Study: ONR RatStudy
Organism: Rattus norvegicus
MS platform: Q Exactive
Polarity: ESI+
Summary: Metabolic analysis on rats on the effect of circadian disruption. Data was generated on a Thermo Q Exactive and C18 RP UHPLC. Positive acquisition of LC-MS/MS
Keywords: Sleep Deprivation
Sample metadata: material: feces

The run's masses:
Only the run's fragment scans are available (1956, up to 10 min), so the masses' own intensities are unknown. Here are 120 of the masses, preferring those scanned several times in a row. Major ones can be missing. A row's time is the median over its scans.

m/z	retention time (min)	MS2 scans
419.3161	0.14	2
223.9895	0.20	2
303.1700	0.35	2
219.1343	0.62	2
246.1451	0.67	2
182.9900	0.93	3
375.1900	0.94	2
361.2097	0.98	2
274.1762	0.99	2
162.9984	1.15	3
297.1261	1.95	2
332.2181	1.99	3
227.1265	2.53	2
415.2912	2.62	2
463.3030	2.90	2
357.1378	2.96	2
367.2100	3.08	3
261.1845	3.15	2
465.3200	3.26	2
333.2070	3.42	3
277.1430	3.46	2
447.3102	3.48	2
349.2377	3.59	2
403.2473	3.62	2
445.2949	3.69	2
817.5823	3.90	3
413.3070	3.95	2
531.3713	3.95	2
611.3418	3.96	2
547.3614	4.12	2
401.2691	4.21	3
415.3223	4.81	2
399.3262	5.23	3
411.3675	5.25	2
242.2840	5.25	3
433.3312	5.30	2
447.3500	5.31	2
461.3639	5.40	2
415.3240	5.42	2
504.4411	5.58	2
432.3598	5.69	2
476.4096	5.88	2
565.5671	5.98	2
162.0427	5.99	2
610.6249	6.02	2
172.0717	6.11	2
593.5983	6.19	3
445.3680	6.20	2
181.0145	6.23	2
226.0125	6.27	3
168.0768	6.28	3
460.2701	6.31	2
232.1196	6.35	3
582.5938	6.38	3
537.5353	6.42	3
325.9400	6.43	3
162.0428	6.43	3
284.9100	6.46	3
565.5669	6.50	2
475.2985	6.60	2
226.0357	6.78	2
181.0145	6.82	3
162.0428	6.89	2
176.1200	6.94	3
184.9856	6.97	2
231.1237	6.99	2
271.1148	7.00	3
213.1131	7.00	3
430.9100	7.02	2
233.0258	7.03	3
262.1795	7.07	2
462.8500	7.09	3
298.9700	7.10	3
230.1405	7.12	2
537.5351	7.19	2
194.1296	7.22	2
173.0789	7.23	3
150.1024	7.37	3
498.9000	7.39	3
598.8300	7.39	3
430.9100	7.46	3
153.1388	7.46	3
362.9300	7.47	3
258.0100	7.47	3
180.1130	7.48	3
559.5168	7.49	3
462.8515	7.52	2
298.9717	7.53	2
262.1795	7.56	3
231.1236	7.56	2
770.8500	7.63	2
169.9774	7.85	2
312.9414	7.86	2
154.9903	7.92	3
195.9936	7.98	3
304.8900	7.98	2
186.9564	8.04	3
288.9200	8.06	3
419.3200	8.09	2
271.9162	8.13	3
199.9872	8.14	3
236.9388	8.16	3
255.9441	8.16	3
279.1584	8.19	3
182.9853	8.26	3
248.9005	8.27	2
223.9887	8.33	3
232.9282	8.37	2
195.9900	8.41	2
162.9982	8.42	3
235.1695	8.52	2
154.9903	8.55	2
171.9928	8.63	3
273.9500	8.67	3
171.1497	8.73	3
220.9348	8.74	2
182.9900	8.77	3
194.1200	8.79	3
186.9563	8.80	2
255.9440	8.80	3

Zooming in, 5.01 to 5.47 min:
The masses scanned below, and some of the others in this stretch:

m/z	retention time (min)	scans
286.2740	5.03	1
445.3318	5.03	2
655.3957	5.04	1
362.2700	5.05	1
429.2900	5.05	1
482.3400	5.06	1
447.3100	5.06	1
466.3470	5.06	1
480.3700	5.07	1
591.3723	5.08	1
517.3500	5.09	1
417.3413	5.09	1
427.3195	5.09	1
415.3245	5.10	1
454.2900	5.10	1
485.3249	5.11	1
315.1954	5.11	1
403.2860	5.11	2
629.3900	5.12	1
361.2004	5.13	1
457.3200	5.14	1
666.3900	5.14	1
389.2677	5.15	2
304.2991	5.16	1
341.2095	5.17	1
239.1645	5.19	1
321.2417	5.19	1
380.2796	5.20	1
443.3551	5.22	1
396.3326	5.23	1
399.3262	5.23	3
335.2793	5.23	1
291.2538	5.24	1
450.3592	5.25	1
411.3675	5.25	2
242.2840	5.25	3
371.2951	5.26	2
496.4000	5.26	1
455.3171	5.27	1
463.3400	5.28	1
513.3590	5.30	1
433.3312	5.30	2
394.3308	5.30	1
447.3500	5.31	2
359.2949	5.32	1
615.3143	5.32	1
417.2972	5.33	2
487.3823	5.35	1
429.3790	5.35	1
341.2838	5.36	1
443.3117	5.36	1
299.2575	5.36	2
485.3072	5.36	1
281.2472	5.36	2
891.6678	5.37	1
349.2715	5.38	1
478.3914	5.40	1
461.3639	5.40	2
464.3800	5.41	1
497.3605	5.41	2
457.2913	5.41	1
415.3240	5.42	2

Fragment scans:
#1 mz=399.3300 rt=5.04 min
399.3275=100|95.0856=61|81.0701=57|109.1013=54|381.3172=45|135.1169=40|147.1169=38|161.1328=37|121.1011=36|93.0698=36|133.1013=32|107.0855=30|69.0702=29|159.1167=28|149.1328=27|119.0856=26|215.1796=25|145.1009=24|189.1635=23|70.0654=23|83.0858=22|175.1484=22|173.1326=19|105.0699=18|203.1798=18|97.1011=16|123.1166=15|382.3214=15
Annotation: By mass alone: 173.1326 C13H17+, 161.1328 C12H17+, 159.1167 C12H15+, 149.1328 C11H17+, 147.1169 C11H15+, 145.1009 C11H13+, 135.1169 C10H15+, 133.1013 C10H13+, 123.1166 C9H15+, 121.1011 C9H13+, 119.0856 C9H11+, 109.1013 C8H13+, 107.0855 C8H11+, 105.0699 C8H9+, 97.1011 C7H13+, 95.0856 C7H11+, 93.0698 C7H9+, 83.0858 C6H11+, 81.0701 C6H9+, 70.0654 C4H8N+, 69.0702 C5H9+.

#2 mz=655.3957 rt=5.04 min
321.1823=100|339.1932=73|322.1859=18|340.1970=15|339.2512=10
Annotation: Tentative composition C40H56NaO6+. Confidence 0.75.
Annotated peaks:
  321.1823 = C20H26NaO2+

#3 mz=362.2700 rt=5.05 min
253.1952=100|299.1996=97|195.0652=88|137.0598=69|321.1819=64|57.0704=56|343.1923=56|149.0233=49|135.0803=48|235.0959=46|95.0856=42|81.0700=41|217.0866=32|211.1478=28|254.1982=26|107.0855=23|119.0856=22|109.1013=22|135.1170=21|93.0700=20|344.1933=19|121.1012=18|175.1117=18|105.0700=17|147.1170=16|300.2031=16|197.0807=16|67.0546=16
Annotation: Tentative composition C22H36NO3+. Confidence 0.79.
Annotated peaks:
  57.0704 = C4H9+
  67.0546 = C5H7+
  81.0700 = C6H9+
  93.0700 = C7H9+
  95.0856 = C7H11+
  105.0700 = C8H9+
  107.0855 = C8H11+
  109.1013 = C8H13+
  119.0856 = C9H11+
  121.1012 = C9H13+
  135.0803 = C9H11O+
  135.1170 = C10H15+
  137.0598 = C8H9O2+
  147.1170 = C11H15+
  149.0233 = C8H5O3+
  175.1117 = C12H15O+
  253.1952 = C19H25+
  299.1996 = C20H27O2+

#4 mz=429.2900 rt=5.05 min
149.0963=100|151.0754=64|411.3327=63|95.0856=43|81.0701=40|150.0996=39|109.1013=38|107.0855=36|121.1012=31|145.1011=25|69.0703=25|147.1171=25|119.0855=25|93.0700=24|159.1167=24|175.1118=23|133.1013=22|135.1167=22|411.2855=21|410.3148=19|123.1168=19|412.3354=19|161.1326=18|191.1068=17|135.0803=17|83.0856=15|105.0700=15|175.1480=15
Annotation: By mass alone: 161.1326 C12H17+, 159.1167 C12H15+, 147.1171 C11H15+, 145.1011 C11H13+, 135.1167 C10H15+, 133.1013 C10H13+, 123.1168 C9H15+, 121.1012 C9H13+, 119.0855 C9H11+, 109.1013 C8H13+, 107.0855 C8H11+, 105.0700 C8H9+, 95.0856 C7H11+, 93.0700 C7H9+, 83.0856 C6H11+, 81.0701 C6H9+, 69.0703 C5H9+.

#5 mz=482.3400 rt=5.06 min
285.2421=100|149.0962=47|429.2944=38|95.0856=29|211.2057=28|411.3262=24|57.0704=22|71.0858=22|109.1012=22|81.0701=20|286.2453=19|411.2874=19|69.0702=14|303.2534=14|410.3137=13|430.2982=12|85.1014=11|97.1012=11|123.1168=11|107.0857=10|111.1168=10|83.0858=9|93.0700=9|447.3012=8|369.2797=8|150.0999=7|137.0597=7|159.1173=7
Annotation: By mass alone: 159.1173 C12H15+, 123.1168 C9H15+, 111.1168 C8H15+, 109.1012 C8H13+, 107.0857 C8H11+, 97.1012 C7H13+, 95.0856 C7H11+, 93.0700 C7H9+, 85.1014 C6H13+, 83.0858 C6H11+, 81.0701 C6H9+, 71.0858 C5H11+, 69.0702 C5H9+, 57.0704 C4H9+.

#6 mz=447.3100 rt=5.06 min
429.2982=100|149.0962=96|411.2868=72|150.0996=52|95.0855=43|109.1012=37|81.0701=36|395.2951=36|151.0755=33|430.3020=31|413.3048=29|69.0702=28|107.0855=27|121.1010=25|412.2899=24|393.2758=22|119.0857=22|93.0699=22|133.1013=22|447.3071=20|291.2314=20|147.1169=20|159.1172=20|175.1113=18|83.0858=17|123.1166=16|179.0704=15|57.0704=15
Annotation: Tentative composition C25H44NaO5+. Another ion of the same compound would help confirm this. Confidence 0.62.
Annotated peaks:
  57.0704 = C4H9+
  69.0702 = C5H9+
  81.0701 = C6H9+
  83.0858 = C6H11+
  93.0699 = C7H9+
  95.0855 = C7H11+
  107.0855 = C8H11+
  109.1012 = C8H13+
  119.0857 = C9H11+
  121.1010 = C9H13+
  123.1166 = C9H15+
  133.1013 = C10H13+
  147.1169 = C11H15+
  149.0962 = C10H13O+
  151.0755 = C9H11O2+
  159.1172 = C12H15+
  175.1113 = C12H15O+
  179.0704 = C10H11O3+
  429.2982 = C25H42NaO4+ (loss of H2O)
  447.3071 = precursor

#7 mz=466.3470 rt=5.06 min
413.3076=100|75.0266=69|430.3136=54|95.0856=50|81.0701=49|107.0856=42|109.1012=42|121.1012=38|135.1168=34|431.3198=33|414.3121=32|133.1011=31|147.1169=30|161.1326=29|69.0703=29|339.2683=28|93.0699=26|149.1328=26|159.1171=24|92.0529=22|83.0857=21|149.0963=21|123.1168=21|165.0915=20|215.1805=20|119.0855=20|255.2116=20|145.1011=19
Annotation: By mass alone: 161.1326 C12H17+, 159.1171 C12H15+, 149.1328 C11H17+, 147.1169 C11H15+, 145.1011 C11H13+, 135.1168 C10H15+, 133.1011 C10H13+, 123.1168 C9H15+, 121.1012 C9H13+, 119.0855 C9H11+, 109.1012 C8H13+, 107.0856 C8H11+, 95.0856 C7H11+, 93.0699 C7H9+, 83.0857 C6H11+, 81.0701 C6H9+, 69.0703 C5H9+.

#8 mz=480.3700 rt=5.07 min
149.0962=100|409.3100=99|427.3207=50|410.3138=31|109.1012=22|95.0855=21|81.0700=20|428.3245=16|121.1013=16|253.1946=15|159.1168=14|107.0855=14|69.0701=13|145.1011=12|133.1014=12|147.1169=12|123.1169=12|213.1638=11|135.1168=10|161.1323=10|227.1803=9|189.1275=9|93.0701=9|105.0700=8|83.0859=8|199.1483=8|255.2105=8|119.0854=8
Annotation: Ion C28H50NO5+, likely [M+NH4]+ of C28H46O5; structure open. A better scan would help confirm this. Confidence 0.76.
Annotated peaks:
  69.0701 = C5H9+
  81.0700 = C6H9+
  83.0859 = C6H11+
  93.0701 = C7H9+
  95.0855 = C7H11+
  105.0700 = C8H9+
  107.0855 = C8H11+
  109.1012 = C8H13+
  119.0854 = C9H11+
  121.1013 = C9H13+
  123.1169 = C9H15+
  133.1014 = C10H13+
  135.1168 = C10H15+
  145.1011 = C11H13+
  147.1169 = C11H15+
  149.0962 = C10H13O+
  159.1168 = C12H15+
  161.1323 = C12H17+
  189.1275 = C13H17O+
  199.1483 = C15H19+
  213.1638 = C16H21+
  227.1803 = C17H23+
  253.1946 = C19H25+
  255.2105 = C19H27+
  409.3100 = C28H41O2+
  427.3207 = C28H43O3+ (loss of 2 H2O + NH3)

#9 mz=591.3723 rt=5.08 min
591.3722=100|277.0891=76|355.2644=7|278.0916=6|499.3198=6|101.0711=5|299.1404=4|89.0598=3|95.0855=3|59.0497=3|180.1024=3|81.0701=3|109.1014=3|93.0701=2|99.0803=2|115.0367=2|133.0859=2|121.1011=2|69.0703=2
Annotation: Tentatively CCCCCCCCCC(=O)OCCOCCOCCOCCOCCOCCOCCOCCOCCO (C28H56O11, [M+Na]+). Confidence 0.59. Class: Fatty Acyls. Another ion of the same compound would help confirm this.
Annotated peaks:
  59.0497 = C3H7O+
  81.0701 = C6H9+
  89.0598 = C4H9O2+
  95.0855 = C7H11+
  277.0891 = C9H18NaO8+
  591.3722 = precursor

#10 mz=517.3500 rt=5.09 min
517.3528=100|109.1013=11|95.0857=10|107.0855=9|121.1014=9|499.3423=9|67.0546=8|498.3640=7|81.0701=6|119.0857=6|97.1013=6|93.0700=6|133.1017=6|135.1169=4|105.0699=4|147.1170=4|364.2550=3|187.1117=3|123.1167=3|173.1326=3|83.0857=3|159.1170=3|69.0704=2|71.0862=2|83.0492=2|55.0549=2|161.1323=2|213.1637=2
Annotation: Tentative composition C29H50NaO6+. A better scan would help confirm this. Confidence 0.72.
Annotated peaks:
  55.0549 = C4H7+
  67.0546 = C5H7+
  69.0704 = C5H9+
  71.0862 = C5H11+
  81.0701 = C6H9+
  83.0492 = C5H7O+
  83.0857 = C6H11+
  93.0700 = C7H9+
  95.0857 = C7H11+
  97.1013 = C7H13+
  105.0699 = C8H9+
  107.0855 = C8H11+
  109.1013 = C8H13+
  119.0857 = C9H11+
  121.1014 = C9H13+
  123.1167 = C9H15+
  133.1017 = C10H13+
  135.1169 = C10H15+
  147.1170 = C11H15+
  159.1170 = C12H15+
  161.1323 = C12H17+
  173.1326 = C13H17+
  187.1117 = C13H15O+
  213.1637 = C16H21+
  499.3423 = C29H48NaO5+ (loss of H2O)
  517.3528 = precursor

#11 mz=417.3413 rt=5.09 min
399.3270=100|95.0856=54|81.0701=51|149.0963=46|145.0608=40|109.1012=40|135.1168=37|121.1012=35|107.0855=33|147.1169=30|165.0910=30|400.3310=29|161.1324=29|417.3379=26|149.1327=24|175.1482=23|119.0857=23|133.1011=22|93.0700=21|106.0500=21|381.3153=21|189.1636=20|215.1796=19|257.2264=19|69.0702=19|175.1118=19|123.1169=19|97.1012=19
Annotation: Candidate ion formulas, none certain: C24H49O3S+ 0.13. By mass alone: 161.1324 C12H17+, 149.1327 C11H17+, 147.1169 C11H15+, 135.1168 C10H15+, 133.1011 C10H13+, 123.1169 C9H15+, 121.1012 C9H13+, 119.0857 C9H11+, 109.1012 C8H13+, 107.0855 C8H11+, 106.0500 C3H8NO3+, 97.1012 C7H13+, 95.0856 C7H11+, 93.0700 C7H9+, 81.0701 C6H9+, 69.0702 C5H9+.

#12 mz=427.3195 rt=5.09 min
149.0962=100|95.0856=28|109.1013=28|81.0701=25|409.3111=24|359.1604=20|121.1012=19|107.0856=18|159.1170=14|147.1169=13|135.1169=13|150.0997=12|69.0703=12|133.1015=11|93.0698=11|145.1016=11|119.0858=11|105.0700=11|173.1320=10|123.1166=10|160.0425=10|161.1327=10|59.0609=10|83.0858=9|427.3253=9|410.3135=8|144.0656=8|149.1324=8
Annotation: Elutes with scan 8, and the two masses fit one molecule, C28H46O5, as [M+NH4]+ there and [M+H-2H2O]+ here. That would make the ion C28H43O3+.
Annotated peaks:
  69.0703 = C5H9+
  81.0701 = C6H9+
  83.0858 = C6H11+
  93.0698 = C7H9+
  95.0856 = C7H11+
  105.0700 = C8H9+
  107.0856 = C8H11+
  109.1013 = C8H13+
  119.0858 = C9H11+
  121.1012 = C9H13+
  123.1166 = C9H15+
  133.1015 = C10H13+
  135.1169 = C10H15+
  145.1016 = C11H13+
  147.1169 = C11H15+
  149.0962 = C10H13O+
  149.1324 = C11H17+
  159.1170 = C12H15+
  161.1327 = C12H17+
  173.1320 = C13H17+
  409.3111 = C28H41O2+ (loss of H2O)
  427.3253 = precursor

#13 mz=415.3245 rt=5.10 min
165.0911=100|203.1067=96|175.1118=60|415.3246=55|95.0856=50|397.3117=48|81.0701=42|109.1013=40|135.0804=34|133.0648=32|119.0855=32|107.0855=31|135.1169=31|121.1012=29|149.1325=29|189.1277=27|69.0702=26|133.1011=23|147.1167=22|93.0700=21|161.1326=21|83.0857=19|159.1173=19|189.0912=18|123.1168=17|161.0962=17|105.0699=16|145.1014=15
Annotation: Candidate ion formulas, none certain: C24H47O3S+ 0.61. Under C24H47O3S+: assigned ions: 397.3117 C24H45O2S+, 189.1277 C13H17O+, 175.1118 C12H15O+, 165.0911 C10H13O2+, 161.1326 C12H17+, 161.0962 C11H13O+, 159.1173 C12H15+, 149.1325 C11H17+, 147.1167 C11H15+, 145.1014 C11H13+, 135.1169 C10H15+, 135.0804 C9H11O+, 133.1011 C10H13+, 133.0648 C9H9O+, 123.1168 C9H15+, 121.1012 C9H13+, 119.0855 C9H11+, 109.1013 C8H13+, 107.0855 C8H11+, 105.0699 C8H9+, 95.0856 C7H11+, 93.0700 C7H9+, 83.0857 C6H11+, 81.0701 C6H9+, 69.0702 C5H9+.

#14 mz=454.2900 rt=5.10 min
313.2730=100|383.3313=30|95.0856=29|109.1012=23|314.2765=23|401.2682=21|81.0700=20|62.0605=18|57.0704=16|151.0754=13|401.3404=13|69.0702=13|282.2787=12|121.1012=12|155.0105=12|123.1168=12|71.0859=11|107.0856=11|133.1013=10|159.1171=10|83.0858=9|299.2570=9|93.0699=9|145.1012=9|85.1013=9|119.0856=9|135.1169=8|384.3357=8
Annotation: C21H44NO7P, [M+H]+: LPE 16:0 or an isomer (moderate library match).
Annotated peaks:
  57.0704 = C4H9+
  62.0605 = C2H8NO+
  69.0702 = C5H9+
  71.0859 = C5H11+
  81.0700 = C6H9+
  83.0858 = C6H11+
  85.1013 = C6H13+
  93.0699 = C7H9+
  95.0856 = C7H11+
  107.0856 = C8H11+
  109.1012 = C8H13+
  119.0856 = C9H11+
  121.1012 = C9H13+
  123.1168 = C9H15+
  133.1013 = C10H13+
  135.1169 = C10H15+
  145.1012 = C11H13+
  155.0105 = C3H8O5P+
  159.1171 = C12H15+
  282.2787 = C18H36NO+
  313.2730 = C19H37O3+

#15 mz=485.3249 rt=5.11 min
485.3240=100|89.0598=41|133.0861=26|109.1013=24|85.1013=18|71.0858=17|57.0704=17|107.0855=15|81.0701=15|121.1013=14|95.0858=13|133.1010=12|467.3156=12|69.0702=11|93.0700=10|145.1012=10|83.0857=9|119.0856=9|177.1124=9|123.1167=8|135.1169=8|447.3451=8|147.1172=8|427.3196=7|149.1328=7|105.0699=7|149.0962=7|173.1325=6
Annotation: Comes out with scan 8, and the two masses fit one molecule, C28H46O5, as [M+NH4]+ there and [M+Na]+ here. Without that clue: Composition C30H45O5+; not identified further. A better scan would help confirm this. Confidence 0.91.
Annotated peaks:
  57.0704 = C4H9+
  69.0702 = C5H9+
  71.0858 = C5H11+
  81.0701 = C6H9+
  83.0857 = C6H11+
  85.1013 = C6H13+
  93.0700 = C7H9+
  95.0858 = C7H11+
  105.0699 = C8H9+
  107.0855 = C8H11+
  109.1013 = C8H13+
  119.0856 = C9H11+
  121.1013 = C9H13+
  123.1167 = C9H15+
  133.1010 = C10H13+
  135.1169 = C10H15+
  145.1012 = C11H13+
  147.1172 = C11H15+
  149.0962 = C10H13O+
  149.1328 = C11H17+
  173.1325 = C13H17+
  427.3196 = C28H43O3+ (loss of C2H2O2)
  467.3156 = C30H43O4+ (loss of H2O)
  485.3240 = precursor

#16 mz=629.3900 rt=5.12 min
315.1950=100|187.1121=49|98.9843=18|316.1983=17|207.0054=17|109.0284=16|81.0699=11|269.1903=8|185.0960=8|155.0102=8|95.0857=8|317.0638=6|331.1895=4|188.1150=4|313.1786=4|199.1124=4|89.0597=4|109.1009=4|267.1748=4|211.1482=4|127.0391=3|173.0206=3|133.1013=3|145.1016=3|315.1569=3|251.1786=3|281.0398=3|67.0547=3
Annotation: By mass alone: 95.0857 C7H11+, 81.0699 C6H9+.

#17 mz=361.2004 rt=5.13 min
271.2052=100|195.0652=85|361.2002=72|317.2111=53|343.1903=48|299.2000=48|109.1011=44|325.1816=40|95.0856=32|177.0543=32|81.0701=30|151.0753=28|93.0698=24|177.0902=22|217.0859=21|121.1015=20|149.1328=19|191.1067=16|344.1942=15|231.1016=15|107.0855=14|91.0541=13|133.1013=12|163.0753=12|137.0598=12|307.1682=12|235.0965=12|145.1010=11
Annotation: Composition C21H29O5+; not identified further. Confidence 1.00.
Annotated peaks:
  81.0701 = C6H9+
  91.0541 = C7H7+
  93.0698 = C7H9+
  95.0856 = C7H11+
  107.0855 = C8H11+
  109.1011 = C8H13+
  121.1015 = C9H13+
  133.1013 = C10H13+
  137.0598 = C8H9O2+
  145.1010 = C11H13+
  149.1328 = C11H17+
  151.0753 = C9H11O2+
  163.0753 = C10H11O2+
  177.0543 = C10H9O3+
  177.0902 = C11H13O2+
  191.1067 = C12H15O2+
  195.0652 = C10H11O4+
  217.0859 = C13H13O3+
  231.1016 = C14H15O3+
  235.0965 = C13H15O4+
  271.2052 = C19H27O+ (loss of C2H2O4)
  299.2000 = C20H27O2+ (loss of CH2O3)
  307.1682 = C21H23O2+ (loss of 3 H2O)
  317.2111 = C20H29O3+ (loss of CO2)
  325.1816 = C21H25O3+ (loss of 2 H2O)
  343.1903 = C21H27O4+ (loss of H2O)
  361.2002 = precursor

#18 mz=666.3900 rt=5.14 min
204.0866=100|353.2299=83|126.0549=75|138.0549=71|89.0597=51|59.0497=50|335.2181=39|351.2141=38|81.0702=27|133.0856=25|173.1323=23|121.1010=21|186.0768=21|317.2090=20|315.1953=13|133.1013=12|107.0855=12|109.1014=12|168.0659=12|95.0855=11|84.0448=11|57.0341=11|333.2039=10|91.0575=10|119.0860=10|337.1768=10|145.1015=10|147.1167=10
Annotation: By mass alone: 173.1323 C13H17+, 147.1167 C11H15+, 145.1015 C11H13+, 133.1013 C10H13+, 121.1010 C9H13+, 119.0860 C9H11+, 109.1014 C8H13+, 107.0855 C8H11+, 95.0855 C7H11+, 89.0597 C4H9O2+, 84.0448 C4H6NO+, 81.0702 C6H9+, 59.0497 C3H7O+, 57.0341 C3H5O+.

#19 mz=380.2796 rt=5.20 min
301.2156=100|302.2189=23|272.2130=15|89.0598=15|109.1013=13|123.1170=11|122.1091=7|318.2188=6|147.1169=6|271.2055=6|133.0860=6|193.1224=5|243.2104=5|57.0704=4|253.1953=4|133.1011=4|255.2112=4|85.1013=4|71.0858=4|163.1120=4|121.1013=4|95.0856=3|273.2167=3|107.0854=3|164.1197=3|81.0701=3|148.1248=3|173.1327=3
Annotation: Composition C22H38NO4+; not identified further. Confidence 0.98.
Annotated peaks:
  57.0704 = C4H9+
  109.1013 = C8H13+
  123.1170 = C9H15+
  133.1011 = C10H13+
  147.1169 = C11H15+
  193.1224 = C12H17O2+
  243.2104 = C18H27+
  253.1953 = C19H25+
  271.2055 = C19H27O+
  272.2130 = C19H28O+•
  301.2156 = C20H29O2+

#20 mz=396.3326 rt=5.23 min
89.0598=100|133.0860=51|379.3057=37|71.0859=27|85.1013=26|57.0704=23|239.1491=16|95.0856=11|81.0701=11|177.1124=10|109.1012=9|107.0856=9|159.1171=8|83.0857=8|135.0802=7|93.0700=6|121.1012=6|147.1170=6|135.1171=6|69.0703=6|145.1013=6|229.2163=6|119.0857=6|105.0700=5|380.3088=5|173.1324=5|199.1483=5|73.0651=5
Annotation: Ion C20H46NO6+, likely [M+NH4]+ of C20H42O6; structure open. Confidence 0.94.
Candidates for C20H42O6 [M+NH4]+, with the chance of each:
  52% 2-[2-[2-[2-(2-decoxyethoxy)ethoxy]ethoxy]ethoxy]ethanol, CCCCCCCCCCOCCOCCOCCOCCOCCO
  6% CCCCC(C)CCCCOCCOCCOCCOCCOCCO
  5% CCCCCCC(C)CCOCCOCCOCCOCCOCCO
  4% CC(C)CCCCCCCOCCOCCOCCOCCOCCO
  4% CCCCCC(C)CCCOCCOCCOCCOCCOCCO
  29% not listed
Annotated peaks:
  57.0704 = C4H9+
  69.0703 = C5H9+
  71.0859 = C5H11+
  73.0651 = C4H9O+
  81.0701 = C6H9+
  83.0857 = C6H11+
  85.1013 = C6H13+
  89.0598 = C4H9O2+
  93.0700 = C7H9+
  95.0856 = C7H11+
  105.0700 = C8H9+
  107.0856 = C8H11+
  109.1012 = C8H13+
  119.0857 = C9H11+
  121.1012 = C9H13+
  133.0860 = C6H13O3+
  135.0802 = C9H11O+
  135.1171 = C10H15+
  145.1013 = C11H13+
  147.1170 = C11H15+
  159.1171 = C12H15+
  173.1324 = C13H17+
  177.1124 = C8H17O4+
  199.1483 = C15H19+
  239.1491 = C10H23O6+
  379.3057 = C20H43O6+ (loss of NH3)

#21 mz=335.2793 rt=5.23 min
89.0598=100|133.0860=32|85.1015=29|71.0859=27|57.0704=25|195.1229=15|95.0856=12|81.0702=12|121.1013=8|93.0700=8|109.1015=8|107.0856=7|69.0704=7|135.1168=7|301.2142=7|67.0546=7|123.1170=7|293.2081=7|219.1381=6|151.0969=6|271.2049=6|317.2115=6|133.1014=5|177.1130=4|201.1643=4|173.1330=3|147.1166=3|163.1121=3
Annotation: Ion C18H39O5+, likely [M+H]+ of C18H38O5; structure open. Confidence 0.98.
Candidates for C18H38O5 [M+H]+, with the chance of each:
  49% 2-[2-[2-(2-decoxyethoxy)ethoxy]ethoxy]ethanol, CCCCCCCCCCOCCOCCOCCOCCO
  51% not listed
Annotated peaks:
  57.0704 = C4H9+
  67.0546 = C5H7+
  69.0704 = C5H9+
  71.0859 = C5H11+
  81.0702 = C6H9+
  85.1015 = C6H13+
  93.0700 = C7H9+
  95.0856 = C7H11+
  107.0856 = C8H11+
  109.1015 = C8H13+
  121.1013 = C9H13+
  123.1170 = C9H15+
  133.1014 = C10H13+
  135.1168 = C10H15+
  151.0969 = C6H15O4+
  195.1229 = C8H19O5+

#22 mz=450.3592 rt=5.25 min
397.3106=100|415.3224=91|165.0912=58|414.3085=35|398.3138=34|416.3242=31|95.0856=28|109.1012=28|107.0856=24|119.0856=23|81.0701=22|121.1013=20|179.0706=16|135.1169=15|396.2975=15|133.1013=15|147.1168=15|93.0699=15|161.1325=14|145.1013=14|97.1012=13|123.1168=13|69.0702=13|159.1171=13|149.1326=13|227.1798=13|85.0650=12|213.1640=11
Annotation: Ion C27H48NO4+, likely [M+NH4]+ of C27H44O4; structure open. Confidence 0.95.
Annotated peaks:
  69.0702 = C5H9+
  81.0701 = C6H9+
  85.0650 = C5H9O+
  93.0699 = C7H9+
  95.0856 = C7H11+
  97.1012 = C7H13+
  107.0856 = C8H11+
  109.1012 = C8H13+
  119.0856 = C9H11+
  121.1013 = C9H13+
  123.1168 = C9H15+
  133.1013 = C10H13+
  135.1169 = C10H15+
  145.1013 = C11H13+
  147.1168 = C11H15+
  149.1326 = C11H17+
  159.1171 = C12H15+
  161.1325 = C12H17+
  165.0912 = C10H13O2+
  179.0706 = C10H11O3+
  213.1640 = C16H21+
  227.1798 = C17H23+
  397.3106 = C27H41O2+ (loss of 2 H2O + NH3)
  415.3224 = C27H43O3+ (loss of H2O + NH3)

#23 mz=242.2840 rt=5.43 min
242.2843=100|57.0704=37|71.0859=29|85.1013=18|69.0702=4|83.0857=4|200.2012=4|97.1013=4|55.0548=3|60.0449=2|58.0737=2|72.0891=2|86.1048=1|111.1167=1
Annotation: Composition C16H36N+; not identified further. Confidence 1.00.
Annotated peaks:
  55.0548 = C4H7+
  57.0704 = C4H9+
  69.0702 = C5H9+
  71.0859 = C5H11+
  83.0857 = C6H11+
  85.1013 = C6H13+
  97.1013 = C7H13+
  242.2843 = precursor

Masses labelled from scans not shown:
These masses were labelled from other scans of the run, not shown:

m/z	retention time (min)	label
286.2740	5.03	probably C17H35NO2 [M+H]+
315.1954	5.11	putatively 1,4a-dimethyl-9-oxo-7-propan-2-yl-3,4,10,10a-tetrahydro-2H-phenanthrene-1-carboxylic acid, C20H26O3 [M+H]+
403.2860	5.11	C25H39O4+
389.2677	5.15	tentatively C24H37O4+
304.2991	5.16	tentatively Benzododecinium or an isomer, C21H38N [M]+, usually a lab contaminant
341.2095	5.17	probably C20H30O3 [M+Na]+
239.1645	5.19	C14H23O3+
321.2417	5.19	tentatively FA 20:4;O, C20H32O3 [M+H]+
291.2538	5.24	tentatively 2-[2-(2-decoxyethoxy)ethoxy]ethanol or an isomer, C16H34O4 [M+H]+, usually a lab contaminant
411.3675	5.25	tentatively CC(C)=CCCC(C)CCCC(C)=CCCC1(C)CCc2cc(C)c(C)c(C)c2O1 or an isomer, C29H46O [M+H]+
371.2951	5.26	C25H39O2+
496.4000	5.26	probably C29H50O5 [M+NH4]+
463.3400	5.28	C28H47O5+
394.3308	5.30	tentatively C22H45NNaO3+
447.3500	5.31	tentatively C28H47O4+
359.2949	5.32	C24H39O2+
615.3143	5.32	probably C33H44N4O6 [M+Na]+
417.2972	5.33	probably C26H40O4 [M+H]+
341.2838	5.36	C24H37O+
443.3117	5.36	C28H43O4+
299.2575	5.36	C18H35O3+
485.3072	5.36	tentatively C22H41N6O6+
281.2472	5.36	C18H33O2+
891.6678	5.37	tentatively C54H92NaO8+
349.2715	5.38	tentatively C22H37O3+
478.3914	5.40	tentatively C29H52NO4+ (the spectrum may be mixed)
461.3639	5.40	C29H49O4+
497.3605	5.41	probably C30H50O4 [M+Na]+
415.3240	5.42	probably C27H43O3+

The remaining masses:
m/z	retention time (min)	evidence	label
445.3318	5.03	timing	probably [M+H-H2O]+ of the molecule that gives 480.3700 (C28H46O5)
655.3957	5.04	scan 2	tentatively C40H56NaO6+
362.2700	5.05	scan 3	tentatively C22H36NO3+
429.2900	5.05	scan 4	no label
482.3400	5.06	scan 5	no label
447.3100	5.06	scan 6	tentatively C25H44NaO5+
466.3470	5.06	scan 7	no label
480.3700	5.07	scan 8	probably C28H46O5 [M+NH4]+
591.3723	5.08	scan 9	tentatively CCCCCCCCCC(=O)OCCOCCOCCOCCOCCOCCOCCOCCOCCO, C28H56O11 [M+Na]+, usually a lab contaminant
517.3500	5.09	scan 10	tentatively C29H50NaO6+
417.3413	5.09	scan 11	no label
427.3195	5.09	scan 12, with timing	probably [M+H-2H2O]+ of the molecule that gives 480.3700 (C28H46O5)
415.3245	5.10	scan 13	no label
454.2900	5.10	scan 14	tentatively LPE 16:0 or an isomer, C21H44NO7P [M+H]+
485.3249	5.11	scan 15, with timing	probably C30H45O5+, though it may just be [M+Na]+ of the molecule that gives 480.3700 (C28H46O5)
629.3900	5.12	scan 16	no label
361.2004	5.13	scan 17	C21H29O5+
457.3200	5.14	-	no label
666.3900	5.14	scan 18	no label
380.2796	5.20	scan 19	C22H38NO4+
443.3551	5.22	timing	probably [M+H-2H2O]+ of the molecule that gives 496.4000 (C29H50O5)
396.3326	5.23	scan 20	probably C20H42O6 [M+NH4]+
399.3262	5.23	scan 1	no label
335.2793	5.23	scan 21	probably C18H38O5 [M+H]+
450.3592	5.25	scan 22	probably C27H44O4 [M+NH4]+
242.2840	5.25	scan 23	C16H36N+
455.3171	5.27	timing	probably [M+Na]+ of the molecule that gives 450.3592 (C27H44O4)
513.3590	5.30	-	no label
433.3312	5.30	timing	probably [M+H]+ of the molecule that gives 450.3592 (C27H44O4)
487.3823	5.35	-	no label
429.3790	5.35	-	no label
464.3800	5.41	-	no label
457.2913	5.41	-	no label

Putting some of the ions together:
- At 5.07 min, 3 masses probably come from one molecule, C28H46O5: 480.3700 [M+NH4]+, 445.3318 [M+H-H2O]+ and 427.3195 [M+H-2H2O]+.
- At 5.25 min, 3 masses probably come from one molecule, C27H44O4: 450.3592 [M+NH4]+, 433.3312 [M+H]+ and 455.3171 [M+Na]+.
- At 5.26 min, 2 masses probably come from one molecule, C29H50O5: 496.4000 [M+NH4]+ and 443.3551 [M+H-2H2O]+.